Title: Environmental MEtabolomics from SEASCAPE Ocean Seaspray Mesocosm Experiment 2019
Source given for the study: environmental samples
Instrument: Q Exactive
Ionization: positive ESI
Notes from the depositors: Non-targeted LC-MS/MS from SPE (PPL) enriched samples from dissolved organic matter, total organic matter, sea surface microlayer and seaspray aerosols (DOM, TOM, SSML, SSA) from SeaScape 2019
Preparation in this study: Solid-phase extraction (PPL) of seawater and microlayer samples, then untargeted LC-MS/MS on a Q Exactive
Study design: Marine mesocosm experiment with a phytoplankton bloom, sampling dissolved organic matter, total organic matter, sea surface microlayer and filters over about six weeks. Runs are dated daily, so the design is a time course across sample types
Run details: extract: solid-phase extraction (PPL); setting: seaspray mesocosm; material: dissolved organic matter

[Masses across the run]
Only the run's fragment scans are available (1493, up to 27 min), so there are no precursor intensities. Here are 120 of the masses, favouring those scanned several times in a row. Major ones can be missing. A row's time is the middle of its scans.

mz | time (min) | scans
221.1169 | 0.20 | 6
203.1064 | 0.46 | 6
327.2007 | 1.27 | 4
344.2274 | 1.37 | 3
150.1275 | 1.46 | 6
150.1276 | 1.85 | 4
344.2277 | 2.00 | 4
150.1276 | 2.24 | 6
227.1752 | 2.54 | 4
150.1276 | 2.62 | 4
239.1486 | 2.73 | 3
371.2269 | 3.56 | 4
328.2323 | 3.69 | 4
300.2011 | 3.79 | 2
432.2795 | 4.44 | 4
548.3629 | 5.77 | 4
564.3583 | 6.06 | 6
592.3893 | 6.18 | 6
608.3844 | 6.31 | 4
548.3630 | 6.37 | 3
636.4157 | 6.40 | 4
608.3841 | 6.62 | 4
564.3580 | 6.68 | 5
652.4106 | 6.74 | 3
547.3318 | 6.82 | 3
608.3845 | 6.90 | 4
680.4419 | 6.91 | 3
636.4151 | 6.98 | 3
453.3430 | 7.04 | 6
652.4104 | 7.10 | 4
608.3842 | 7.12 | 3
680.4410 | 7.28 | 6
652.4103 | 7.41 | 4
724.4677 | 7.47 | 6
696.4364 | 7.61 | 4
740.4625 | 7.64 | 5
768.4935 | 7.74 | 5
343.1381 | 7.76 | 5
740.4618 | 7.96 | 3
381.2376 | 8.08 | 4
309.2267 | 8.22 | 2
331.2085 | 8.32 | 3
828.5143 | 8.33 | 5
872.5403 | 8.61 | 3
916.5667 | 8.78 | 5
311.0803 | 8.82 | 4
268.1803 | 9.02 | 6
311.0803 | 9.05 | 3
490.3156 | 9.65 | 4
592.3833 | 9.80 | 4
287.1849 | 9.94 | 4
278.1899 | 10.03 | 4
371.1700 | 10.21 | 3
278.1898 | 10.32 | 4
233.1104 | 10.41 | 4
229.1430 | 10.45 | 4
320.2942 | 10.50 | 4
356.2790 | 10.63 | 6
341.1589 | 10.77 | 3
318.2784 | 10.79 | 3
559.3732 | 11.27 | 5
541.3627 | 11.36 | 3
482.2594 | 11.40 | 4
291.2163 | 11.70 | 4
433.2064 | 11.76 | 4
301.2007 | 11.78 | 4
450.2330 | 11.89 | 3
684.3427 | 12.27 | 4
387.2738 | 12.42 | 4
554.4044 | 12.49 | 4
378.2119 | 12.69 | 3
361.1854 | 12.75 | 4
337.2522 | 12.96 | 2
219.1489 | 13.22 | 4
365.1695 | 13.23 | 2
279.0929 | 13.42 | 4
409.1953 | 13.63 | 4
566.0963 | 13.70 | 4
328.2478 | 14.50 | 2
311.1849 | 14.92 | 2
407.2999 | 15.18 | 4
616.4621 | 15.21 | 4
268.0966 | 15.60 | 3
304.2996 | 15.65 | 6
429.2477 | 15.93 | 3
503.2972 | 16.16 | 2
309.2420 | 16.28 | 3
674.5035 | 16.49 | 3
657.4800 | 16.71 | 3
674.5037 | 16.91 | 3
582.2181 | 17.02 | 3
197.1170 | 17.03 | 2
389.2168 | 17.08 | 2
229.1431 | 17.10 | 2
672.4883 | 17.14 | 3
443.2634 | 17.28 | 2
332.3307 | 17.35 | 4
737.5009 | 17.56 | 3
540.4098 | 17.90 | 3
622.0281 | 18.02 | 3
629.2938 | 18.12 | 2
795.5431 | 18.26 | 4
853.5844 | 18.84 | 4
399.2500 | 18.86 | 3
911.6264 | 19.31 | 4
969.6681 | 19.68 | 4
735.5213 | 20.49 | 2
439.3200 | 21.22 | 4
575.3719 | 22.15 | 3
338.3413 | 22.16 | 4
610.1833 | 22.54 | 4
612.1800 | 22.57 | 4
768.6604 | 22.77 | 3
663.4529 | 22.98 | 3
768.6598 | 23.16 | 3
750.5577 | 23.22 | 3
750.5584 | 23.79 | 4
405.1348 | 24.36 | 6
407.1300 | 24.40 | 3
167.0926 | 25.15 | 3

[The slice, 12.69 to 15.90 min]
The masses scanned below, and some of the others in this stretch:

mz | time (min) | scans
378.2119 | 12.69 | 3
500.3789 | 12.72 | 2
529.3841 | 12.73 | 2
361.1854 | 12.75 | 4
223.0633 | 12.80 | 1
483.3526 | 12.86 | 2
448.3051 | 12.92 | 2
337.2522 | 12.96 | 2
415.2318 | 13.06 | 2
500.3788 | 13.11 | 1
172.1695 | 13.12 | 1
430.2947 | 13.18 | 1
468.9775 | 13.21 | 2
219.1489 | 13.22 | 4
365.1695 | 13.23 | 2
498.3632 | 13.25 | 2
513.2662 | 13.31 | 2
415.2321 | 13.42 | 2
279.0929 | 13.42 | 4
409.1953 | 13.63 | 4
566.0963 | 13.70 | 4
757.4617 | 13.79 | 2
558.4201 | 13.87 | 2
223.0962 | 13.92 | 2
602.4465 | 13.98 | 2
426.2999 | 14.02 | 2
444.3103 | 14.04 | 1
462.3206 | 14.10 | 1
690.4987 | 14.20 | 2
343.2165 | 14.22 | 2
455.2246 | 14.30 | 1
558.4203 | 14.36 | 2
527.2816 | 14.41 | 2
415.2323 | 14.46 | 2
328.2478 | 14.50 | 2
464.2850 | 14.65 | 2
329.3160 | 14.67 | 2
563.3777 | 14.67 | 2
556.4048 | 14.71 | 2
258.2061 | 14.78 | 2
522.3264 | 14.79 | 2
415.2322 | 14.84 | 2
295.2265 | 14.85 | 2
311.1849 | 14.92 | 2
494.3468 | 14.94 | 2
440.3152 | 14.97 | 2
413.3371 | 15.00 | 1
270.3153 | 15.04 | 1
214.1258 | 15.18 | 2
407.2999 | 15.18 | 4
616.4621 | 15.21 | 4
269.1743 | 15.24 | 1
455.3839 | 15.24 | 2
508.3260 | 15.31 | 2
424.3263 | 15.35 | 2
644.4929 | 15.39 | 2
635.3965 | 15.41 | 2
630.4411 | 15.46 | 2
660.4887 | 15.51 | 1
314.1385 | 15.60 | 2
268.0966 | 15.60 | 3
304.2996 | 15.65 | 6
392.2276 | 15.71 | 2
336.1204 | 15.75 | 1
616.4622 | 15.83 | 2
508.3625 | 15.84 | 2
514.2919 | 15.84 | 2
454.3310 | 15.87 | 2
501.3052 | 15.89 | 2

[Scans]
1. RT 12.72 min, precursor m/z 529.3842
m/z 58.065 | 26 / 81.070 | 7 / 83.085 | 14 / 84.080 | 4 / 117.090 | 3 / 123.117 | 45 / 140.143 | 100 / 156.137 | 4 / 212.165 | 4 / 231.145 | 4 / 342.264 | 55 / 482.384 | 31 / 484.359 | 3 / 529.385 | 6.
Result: Likely formula C28H52N2O7 ([M+H]+, ion C28H53N2O7+). (p = 0.85).
Fragment ions:
58.065 C3H8N+
81.070 C6H9+
83.085 C6H11+
123.117 C9H15+
140.143 C9H18N+
342.264 C19H36NO4+
529.385 precursor

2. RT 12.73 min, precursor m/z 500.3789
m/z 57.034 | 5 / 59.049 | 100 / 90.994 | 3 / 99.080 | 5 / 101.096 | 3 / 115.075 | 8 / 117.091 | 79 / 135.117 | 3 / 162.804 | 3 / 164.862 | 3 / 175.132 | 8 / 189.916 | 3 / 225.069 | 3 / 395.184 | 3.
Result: [M+NH4]+ of C24H50O9, probably PPG (8), CC(O)COC(C)COC(C)COC(C)COC(C)COC(C)COC(C)COC(C)CO. (p = 0.71).
Candidates for C24H50O9 [M+NH4]+, with the chance of each:
PPG (8), CC(O)COC(C)COC(C)COC(C)COC(C)COC(C)COC(C)COC(C)CO 0.71
CC(O)COC(C)COC(C)COC(C)COCC(C)OCC(C)OCC(C)OCC(C)O 0.06
other 0.23
Fragment ions:
57.034 C3H5O+
59.049 C3H7O+
99.080 C6H11O+
115.075 C6H11O2+
117.091 C6H13O2+
175.132 C9H19O3+

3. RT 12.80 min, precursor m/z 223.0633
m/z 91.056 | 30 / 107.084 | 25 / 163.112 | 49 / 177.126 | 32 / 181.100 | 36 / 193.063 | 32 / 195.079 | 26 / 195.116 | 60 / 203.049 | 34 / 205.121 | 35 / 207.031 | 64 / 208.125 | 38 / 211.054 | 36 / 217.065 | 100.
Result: Unknown.

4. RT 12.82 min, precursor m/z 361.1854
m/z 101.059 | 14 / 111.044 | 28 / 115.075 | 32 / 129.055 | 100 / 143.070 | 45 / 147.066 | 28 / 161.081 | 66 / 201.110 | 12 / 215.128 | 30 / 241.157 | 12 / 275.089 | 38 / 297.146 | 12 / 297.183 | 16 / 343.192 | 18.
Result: Likely formula C17H28O8 ([M+H]+, ion C17H29O8+). (p = 0.79).
Fragment ions:
101.059 C5H9O2+
111.044 C6H7O2+
115.075 C6H11O2+
129.055 C6H9O3+
143.070 C7H11O3+
147.066 C6H11O4+
161.081 C7H13O4+
215.128 C11H19O4+

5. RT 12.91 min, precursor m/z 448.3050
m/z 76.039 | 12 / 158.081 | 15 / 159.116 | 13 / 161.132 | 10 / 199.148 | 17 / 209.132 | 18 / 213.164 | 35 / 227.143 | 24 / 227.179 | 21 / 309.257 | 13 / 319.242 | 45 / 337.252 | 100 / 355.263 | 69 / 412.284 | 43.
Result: Ion formula C26H42NO5+; adduct and structure open. (p = 1.00).
Fragment ions:
76.039 C2H6NO2+
158.081 C7H12NO3+
159.116 C12H15+
161.132 C12H17+
199.148 C15H19+
209.132 C16H17+
213.164 C16H21+
227.143 C16H19O+
227.179 C17H23+
309.257 C23H33+
319.242 C24H31+
337.252 C24H33O+
355.263 C24H35O2+
412.284 C26H38NO3+

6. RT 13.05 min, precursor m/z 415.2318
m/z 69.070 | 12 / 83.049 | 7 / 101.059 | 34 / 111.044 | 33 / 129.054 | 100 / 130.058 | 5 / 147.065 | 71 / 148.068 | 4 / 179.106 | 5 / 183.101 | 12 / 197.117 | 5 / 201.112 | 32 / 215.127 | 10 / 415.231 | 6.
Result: Likely formula C21H34O8 ([M+H]+, ion C21H35O8+). (p = 0.85).
Fragment ions:
69.070 C5H9+
83.049 C5H7O+
101.059 C5H9O2+
111.044 C6H7O2+
129.054 C6H9O3+
147.065 C6H11O4+
179.106 C11H15O2+
183.101 C10H15O3+
197.117 C11H17O3+
201.112 C10H17O4+
215.127 C11H19O4+
415.231 precursor

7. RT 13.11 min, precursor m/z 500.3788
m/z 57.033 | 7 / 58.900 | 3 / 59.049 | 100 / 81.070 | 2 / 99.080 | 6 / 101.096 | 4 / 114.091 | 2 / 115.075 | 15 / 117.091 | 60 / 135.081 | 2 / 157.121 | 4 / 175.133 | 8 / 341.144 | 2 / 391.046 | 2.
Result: [M+NH4]+ of C24H50O9, probably PPG (8), CC(O)COC(C)COC(C)COC(C)COC(C)COC(C)COC(C)COC(C)CO. (p = 0.71).
Candidates for C24H50O9 [M+NH4]+, with the chance of each:
PPG (8), CC(O)COC(C)COC(C)COC(C)COC(C)COC(C)COC(C)COC(C)CO 0.71
CC(O)COC(C)COC(C)COC(C)COCC(C)OCC(C)OCC(C)OCC(C)O 0.06
other 0.23
Fragment ions:
57.033 C3H5O+
59.049 C3H7O+
99.080 C6H11O+
101.096 C6H13O+
115.075 C6H11O2+
117.091 C6H13O2+
175.133 C9H19O3+

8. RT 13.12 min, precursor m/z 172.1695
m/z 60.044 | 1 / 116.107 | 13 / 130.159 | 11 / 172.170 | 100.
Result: [M+H]+ of C10H21NO, probably N,N-Dibutylacetamide, CCCCN(CCCC)C(C)=O. (p = 0.71).
Candidates for C10H21NO [M+H]+, with the chance of each:
N,N-Dibutylacetamide, CCCCN(CCCC)C(C)=O 0.71
other 0.29
Fragment ions:
60.044 C2H6NO+
116.107 C6H14NO+
130.159 C8H20N+
172.170 precursor

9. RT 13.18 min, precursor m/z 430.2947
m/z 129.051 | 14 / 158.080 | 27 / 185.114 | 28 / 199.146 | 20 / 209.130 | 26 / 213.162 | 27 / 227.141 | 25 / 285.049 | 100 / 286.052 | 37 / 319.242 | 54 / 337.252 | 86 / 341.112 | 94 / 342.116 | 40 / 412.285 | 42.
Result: Tentative composition C26H40NO4+. This ion alone may not settle the call. Some main peaks are unassigned, so the spectrum may be mixed.

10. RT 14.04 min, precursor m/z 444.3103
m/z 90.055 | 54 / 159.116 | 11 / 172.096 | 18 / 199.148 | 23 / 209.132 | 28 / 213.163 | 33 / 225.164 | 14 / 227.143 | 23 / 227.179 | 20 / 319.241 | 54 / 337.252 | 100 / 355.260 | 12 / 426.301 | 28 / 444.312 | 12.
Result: Ion formula C27H42NO4+; adduct and structure open. (p = 1.00).
Fragment ions:
90.055 C3H8NO2+
159.116 C12H15+
172.096 C8H14NO3+
199.148 C15H19+
209.132 C16H17+
213.163 C16H21+
225.164 C17H21+
227.143 C16H19O+
227.179 C17H23+
319.241 C24H31+
337.252 C24H33O+
426.301 C27H40NO3+
444.312 precursor

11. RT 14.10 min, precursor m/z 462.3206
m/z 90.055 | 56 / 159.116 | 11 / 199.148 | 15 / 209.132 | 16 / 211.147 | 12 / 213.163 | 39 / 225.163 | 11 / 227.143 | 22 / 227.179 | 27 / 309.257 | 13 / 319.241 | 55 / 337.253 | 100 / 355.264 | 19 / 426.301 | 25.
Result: Ion formula C27H44NO5+; adduct and structure open. (p = 1.00). Likely class: Steroids and steroid derivatives.
Fragment ions:
90.055 C3H8NO2+
159.116 C12H15+
199.148 C15H19+
209.132 C16H17+
211.147 C16H19+
213.163 C16H21+
225.163 C17H21+
227.143 C16H19O+
227.179 C17H23+
309.257 C23H33+
319.241 C24H31+
337.253 C24H33O+
426.301 C27H40NO3+

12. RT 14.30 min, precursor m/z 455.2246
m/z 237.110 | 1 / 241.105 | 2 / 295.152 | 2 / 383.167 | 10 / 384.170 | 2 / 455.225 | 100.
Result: Likely formula C21H36O9 ([M+Na]+, ion C21H36NaO9+). This ion alone may not settle the call. (p = 0.92).
Fragment ions:
237.110 C11H18NaO4+
241.105 C10H18NaO5+
295.152 C14H24NaO5+
383.167 C17H28NaO8+
455.225 precursor

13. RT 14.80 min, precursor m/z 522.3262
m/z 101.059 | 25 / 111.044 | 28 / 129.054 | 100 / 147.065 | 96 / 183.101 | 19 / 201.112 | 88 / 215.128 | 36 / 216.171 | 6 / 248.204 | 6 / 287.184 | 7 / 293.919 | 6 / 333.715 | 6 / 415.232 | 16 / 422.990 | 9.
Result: Likely formula C25H44O10 ([M+NH4]+, ion C25H48NO10+). (p = 0.93).
Fragment ions:
101.059 C5H9O2+
111.044 C6H7O2+
129.054 C6H9O3+
147.065 C6H11O4+
183.101 C10H15O3+
201.112 C10H17O4+
215.128 C11H19O4+

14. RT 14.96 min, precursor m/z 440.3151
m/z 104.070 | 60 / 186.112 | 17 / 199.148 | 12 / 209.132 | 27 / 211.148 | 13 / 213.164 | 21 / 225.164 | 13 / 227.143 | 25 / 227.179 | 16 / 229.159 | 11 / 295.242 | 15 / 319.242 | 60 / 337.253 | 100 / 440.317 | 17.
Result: Ion formula C28H42NO3+; adduct and structure open. (p = 0.99).
Fragment ions:
104.070 C4H10NO2+
186.112 C9H16NO3+
199.148 C15H19+
209.132 C16H17+
211.148 C16H19+
213.164 C16H21+
225.164 C17H21+
227.143 C16H19O+
227.179 C17H23+
229.159 C16H21O+
295.242 C22H31+
319.242 C24H31+
337.253 C24H33O+
440.317 precursor

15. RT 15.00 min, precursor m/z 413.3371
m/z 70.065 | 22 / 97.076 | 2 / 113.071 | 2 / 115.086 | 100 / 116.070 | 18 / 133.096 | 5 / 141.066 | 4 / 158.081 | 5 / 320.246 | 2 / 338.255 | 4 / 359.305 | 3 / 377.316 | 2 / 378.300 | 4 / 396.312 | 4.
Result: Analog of FA 16:1 amide of ornithine; mass difference +44.0262, +C2H4O. (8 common, 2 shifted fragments) Ion C23H45N2O4+, neutral C23H44N2O4. Treat the relationship as a lead only.
Fragment ions:
70.065 C4H8N+
97.076 C5H9N2+
115.086 C5H11N2O+
116.070 C5H10NO2+
133.096 C5H13N2O2+
377.316 C23H41N2O2+
396.312 C23H42NO4+

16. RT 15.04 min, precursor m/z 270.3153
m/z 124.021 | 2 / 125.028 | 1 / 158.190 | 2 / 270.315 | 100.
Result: Ion formula C18H40N+; adduct and structure open. (p = 0.99). Likely class: Organonitrogen compounds.
Fragment ions:
158.190 C10H24N+
270.315 precursor

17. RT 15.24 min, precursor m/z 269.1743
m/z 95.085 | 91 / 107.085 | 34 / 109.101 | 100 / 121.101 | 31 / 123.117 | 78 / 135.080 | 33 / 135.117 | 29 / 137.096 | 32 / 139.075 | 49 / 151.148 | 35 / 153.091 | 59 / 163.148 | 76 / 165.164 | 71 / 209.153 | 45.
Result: Ion formula C15H25O4+; adduct and structure open. (p = 1.00).
Fragment ions:
95.085 C7H11+
107.085 C8H11+
109.101 C8H13+
121.101 C9H13+
123.117 C9H15+
135.080 C9H11O+
135.117 C10H15+
137.096 C9H13O+
139.075 C8H11O2+
151.148 C11H19+
153.091 C9H13O2+
163.148 C12H19+
165.164 C12H21+
209.153 C13H21O2+

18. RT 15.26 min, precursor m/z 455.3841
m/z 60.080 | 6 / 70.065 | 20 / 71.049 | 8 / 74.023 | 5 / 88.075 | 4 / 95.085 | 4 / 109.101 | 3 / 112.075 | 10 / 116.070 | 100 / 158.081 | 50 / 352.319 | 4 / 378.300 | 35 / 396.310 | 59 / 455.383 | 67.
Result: Ion formula C26H51N2O4+; adduct and structure open. (p = 1.00).
Fragment ions:
60.080 C3H10N+
70.065 C4H8N+
71.049 C4H7O+
74.023 C2H4NO2+
88.075 C4H10NO+
95.085 C7H11+
112.075 C6H10NO+
116.070 C5H10NO2+
158.081 C7H12NO3+
352.319 C22H42NO2+
378.300 C23H40NO3+
396.310 C23H42NO4+
455.383 precursor

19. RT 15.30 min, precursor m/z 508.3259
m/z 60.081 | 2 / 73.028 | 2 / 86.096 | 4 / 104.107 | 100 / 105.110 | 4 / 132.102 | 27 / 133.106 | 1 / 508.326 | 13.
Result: [M+H]+ of C28H45NO7; probably CCC=CCC=CCC=CCC=CCC=CCC(=O)OCC(O)COC(OCC[N+](C)(C)C)C(=O)[O-] or a near isomer. (p = 0.71).
Fragment ions:
104.107 C5H14NO+
132.102 C6H14NO2+
508.326 precursor

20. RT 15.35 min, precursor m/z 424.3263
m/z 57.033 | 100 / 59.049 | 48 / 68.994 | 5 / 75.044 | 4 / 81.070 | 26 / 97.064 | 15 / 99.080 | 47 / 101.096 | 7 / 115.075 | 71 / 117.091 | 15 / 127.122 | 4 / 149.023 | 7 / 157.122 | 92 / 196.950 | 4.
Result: Tentatively C=CCOCC(C)OCC(C)OCC(C)OCC(C)OCC(C)OCC(C)O (C21H42O7, [M+NH4]+). (p = 0.62). Likely class: Organooxygen compounds.
Candidates for C21H42O7 [M+NH4]+, with the chance of each:
C=CCOCC(C)OCC(C)OCC(C)OCC(C)OCC(C)OCC(C)O 0.62
C=CCOC(C)COC(C)COC(C)COC(C)COC(C)COC(C)CO (in silico) 0.03
other 0.35
Fragment ions:
57.033 C3H5O+
59.049 C3H7O+
75.044 C3H7O2+
81.070 C6H9+
97.064 C6H9O+
99.080 C6H11O+
101.096 C6H13O+
115.075 C6H11O2+
117.091 C6H13O2+
157.122 C9H17O2+

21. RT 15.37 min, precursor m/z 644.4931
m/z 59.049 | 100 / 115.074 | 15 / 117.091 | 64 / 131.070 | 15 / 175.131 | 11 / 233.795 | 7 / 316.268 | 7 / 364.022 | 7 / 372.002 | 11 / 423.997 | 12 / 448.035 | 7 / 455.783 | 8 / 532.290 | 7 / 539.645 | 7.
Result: Likely formula C32H66O11 ([M+NH4]+, ion C32H70NO11+). A better scan would help confirm this. (p = 0.90).
Candidates for C32H66O11 [M+NH4]+, with the chance of each:
CCOC(C)COC(C)COC(C)COC(C)COC(C)COC(C)COC(C)COC(C)COC(C)COC(C)CO 0.39
other 0.61
Fragment ions:
59.049 C3H7O+
115.074 C6H11O2+
117.091 C6H13O2+
131.070 C6H11O3+

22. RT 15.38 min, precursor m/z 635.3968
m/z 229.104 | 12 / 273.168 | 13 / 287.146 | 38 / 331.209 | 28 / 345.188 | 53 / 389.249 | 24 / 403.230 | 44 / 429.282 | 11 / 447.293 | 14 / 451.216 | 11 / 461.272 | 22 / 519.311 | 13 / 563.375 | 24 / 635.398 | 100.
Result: Likely formula C30H60O12 ([M+Na]+, ion C30H60NaO12+). A better scan would help confirm this. (p = 0.89).
Fragment ions:
229.104 C9H18NaO5+
273.168 C12H26NaO5+
287.146 C12H24NaO6+
331.209 C15H32NaO6+
345.188 C15H30NaO7+
389.249 C18H38NaO7+
403.230 C18H36NaO8+
429.282 C21H42NaO7+
451.216 C18H36NaO11+
461.272 C21H42NaO9+
563.375 C27H56NaO10+
635.398 precursor

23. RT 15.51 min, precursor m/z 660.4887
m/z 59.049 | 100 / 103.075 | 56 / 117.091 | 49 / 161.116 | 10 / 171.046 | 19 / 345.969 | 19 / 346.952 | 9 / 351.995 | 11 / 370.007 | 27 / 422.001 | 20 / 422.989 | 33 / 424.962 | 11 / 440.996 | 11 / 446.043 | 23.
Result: Tentative composition C32H70NO12+. (p = 0.51).
Fragment ions:
59.049 C3H7O+
103.075 C5H11O2+
117.091 C6H13O2+

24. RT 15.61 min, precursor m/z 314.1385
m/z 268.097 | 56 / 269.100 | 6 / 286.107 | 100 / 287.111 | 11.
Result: [M+H]+ of C18H19NO4, probably Coumarin 314, CCOC(=O)c1cc2cc3c4c(c2oc1=O)CCCN4CCC3. (p = 0.86).
Candidates for C18H19NO4 [M+H]+, with the chance of each:
Coumarin 314, CCOC(=O)c1cc2cc3c4c(c2oc1=O)CCCN4CCC3 0.86
other 0.14
Fragment ions:
268.097 C16H14NO3+
286.107 C16H16NO4+

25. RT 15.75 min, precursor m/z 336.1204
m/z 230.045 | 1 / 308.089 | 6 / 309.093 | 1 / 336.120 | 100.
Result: Likely formula C18H19NO4 ([M+Na]+, ion C18H19NNaO4+). (p = 0.73).
Fragment ions:
308.089 C16H15NNaO4+
336.120 precursor

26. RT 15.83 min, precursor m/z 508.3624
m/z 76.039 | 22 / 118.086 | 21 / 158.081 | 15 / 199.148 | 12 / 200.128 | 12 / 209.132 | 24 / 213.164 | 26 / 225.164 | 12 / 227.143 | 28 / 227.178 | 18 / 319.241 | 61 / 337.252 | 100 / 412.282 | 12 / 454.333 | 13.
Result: Ion formula C29H50NO6+; adduct and structure open. (p = 1.00). Likely class: Steroids and steroid derivatives.
Fragment ions:
76.039 C2H6NO2+
118.086 C5H12NO2+
158.081 C7H12NO3+
199.148 C15H19+
200.128 C10H18NO3+
209.132 C16H17+
213.164 C16H21+
225.164 C17H21+
227.143 C16H19O+
227.178 C17H23+
412.282 C23H40O6+•

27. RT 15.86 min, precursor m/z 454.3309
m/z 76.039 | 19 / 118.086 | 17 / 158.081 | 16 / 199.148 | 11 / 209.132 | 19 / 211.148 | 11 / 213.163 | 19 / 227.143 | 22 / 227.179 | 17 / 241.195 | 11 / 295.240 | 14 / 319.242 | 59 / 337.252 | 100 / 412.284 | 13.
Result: Likely formula C29H47NO5 ([M+H-2H2O]+, ion C29H44NO3+). (p = 0.72).
Fragment ions:
76.039 C2H6NO2+
118.086 C5H12NO2+
158.081 C7H12NO3+
199.148 C15H19+
209.132 C16H17+
211.148 C16H19+
213.163 C16H21+
227.143 C16H19O+
227.179 C17H23+
241.195 C18H25+
295.240 C22H31+
319.242 C24H31+
337.252 C24H33O+
412.284 C26H38NO3+

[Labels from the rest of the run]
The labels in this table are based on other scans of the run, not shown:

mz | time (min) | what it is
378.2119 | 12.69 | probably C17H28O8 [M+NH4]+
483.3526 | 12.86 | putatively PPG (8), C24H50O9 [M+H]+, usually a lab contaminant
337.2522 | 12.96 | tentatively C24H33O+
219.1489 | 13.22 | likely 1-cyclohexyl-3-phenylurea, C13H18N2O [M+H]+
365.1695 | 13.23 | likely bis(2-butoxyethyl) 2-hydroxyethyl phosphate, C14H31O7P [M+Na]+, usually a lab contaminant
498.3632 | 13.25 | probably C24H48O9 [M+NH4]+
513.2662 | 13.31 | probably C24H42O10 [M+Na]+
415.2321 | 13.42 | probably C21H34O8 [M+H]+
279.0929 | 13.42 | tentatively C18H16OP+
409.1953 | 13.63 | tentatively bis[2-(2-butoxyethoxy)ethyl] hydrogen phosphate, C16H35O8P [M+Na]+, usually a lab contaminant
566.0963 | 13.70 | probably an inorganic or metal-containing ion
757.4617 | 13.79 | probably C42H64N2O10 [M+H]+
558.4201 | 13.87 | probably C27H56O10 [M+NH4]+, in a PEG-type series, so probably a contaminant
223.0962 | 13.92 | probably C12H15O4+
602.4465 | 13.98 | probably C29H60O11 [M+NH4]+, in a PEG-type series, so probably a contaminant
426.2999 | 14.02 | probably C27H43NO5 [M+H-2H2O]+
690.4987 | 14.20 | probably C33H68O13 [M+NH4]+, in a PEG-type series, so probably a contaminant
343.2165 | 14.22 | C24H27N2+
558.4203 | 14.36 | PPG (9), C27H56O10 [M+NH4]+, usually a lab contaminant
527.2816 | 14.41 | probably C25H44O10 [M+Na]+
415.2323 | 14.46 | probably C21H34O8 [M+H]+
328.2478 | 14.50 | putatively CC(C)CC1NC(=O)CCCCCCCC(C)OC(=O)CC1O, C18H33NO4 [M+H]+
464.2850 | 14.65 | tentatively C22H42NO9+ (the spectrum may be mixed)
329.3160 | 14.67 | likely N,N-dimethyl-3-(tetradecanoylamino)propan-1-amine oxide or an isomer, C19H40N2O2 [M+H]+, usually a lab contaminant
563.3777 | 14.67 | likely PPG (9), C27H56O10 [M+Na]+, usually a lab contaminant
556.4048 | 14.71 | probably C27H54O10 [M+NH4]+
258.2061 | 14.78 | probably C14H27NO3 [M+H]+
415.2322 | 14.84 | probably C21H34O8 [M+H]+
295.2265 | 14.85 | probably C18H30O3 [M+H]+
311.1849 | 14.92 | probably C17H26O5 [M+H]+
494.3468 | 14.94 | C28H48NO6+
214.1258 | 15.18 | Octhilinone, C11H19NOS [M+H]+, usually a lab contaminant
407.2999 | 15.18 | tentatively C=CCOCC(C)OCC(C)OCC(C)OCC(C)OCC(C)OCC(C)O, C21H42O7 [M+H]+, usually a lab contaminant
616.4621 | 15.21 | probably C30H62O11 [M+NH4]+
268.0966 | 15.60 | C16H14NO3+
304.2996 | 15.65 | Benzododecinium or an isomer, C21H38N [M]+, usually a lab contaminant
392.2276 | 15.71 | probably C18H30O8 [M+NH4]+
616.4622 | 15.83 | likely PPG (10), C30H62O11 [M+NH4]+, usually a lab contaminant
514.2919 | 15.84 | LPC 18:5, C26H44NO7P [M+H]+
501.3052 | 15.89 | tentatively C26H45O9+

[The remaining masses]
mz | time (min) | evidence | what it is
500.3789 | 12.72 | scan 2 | likely PPG (8), C24H50O9 [M+NH4]+, usually a lab contaminant
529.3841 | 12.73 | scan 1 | probably C28H52N2O7 [M+H]+
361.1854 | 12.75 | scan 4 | probably C17H28O8 [M+H]+
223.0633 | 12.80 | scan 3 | no label
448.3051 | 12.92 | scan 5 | C26H42NO5+
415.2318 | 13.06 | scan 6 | probably C21H34O8 [M+H]+
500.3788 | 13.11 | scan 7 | likely PPG (8), C24H50O9 [M+NH4]+, usually a lab contaminant
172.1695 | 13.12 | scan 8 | likely N,N-Dibutylacetamide, C10H21NO [M+H]+, usually a lab contaminant
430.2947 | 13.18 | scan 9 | tentatively C26H40NO4+ (the spectrum may be mixed)
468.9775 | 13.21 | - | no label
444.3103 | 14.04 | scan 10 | C27H42NO4+
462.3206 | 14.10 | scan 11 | C27H44NO5+
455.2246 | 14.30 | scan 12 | probably C21H36O9 [M+Na]+
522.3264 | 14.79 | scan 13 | probably C25H44O10 [M+NH4]+
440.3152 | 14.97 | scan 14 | C28H42NO3+
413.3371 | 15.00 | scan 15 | C23H45N2O4+
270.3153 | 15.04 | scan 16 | C18H40N+
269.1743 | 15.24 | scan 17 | C15H25O4+
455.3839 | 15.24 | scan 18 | C26H51N2O4+
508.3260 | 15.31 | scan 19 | likely CCC=CCC=CCC=CCC=CCC=CCC(=O)OCC(O)COC(OCC[N+](C)(C)C)C(=O)[O-] or an isomer, C28H45NO7 [M+H]+
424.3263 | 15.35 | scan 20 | tentatively C=CCOCC(C)OCC(C)OCC(C)OCC(C)OCC(C)OCC(C)O, C21H42O7 [M+NH4]+, usually a lab contaminant
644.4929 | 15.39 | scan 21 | probably C32H66O11 [M+NH4]+
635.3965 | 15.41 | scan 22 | probably C30H60O12 [M+Na]+
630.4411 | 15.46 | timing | probably [M+NH4]+ of the molecule that gives 635.3965 (C30H60O12)
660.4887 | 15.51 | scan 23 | tentatively C32H70NO12+
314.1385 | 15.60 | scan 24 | likely Coumarin 314, C18H19NO4 [M+H]+, usually a lab contaminant
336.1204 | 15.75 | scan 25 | probably C18H19NO4 [M+Na]+
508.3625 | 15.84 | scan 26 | C29H50NO6+
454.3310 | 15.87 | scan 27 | probably C29H47NO5 [M+H-2H2O]+

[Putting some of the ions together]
- At 15.41 min, 2 masses probably come from one molecule, C30H60O12: 635.3965 [M+Na]+ and 630.4411 [M+NH4]+.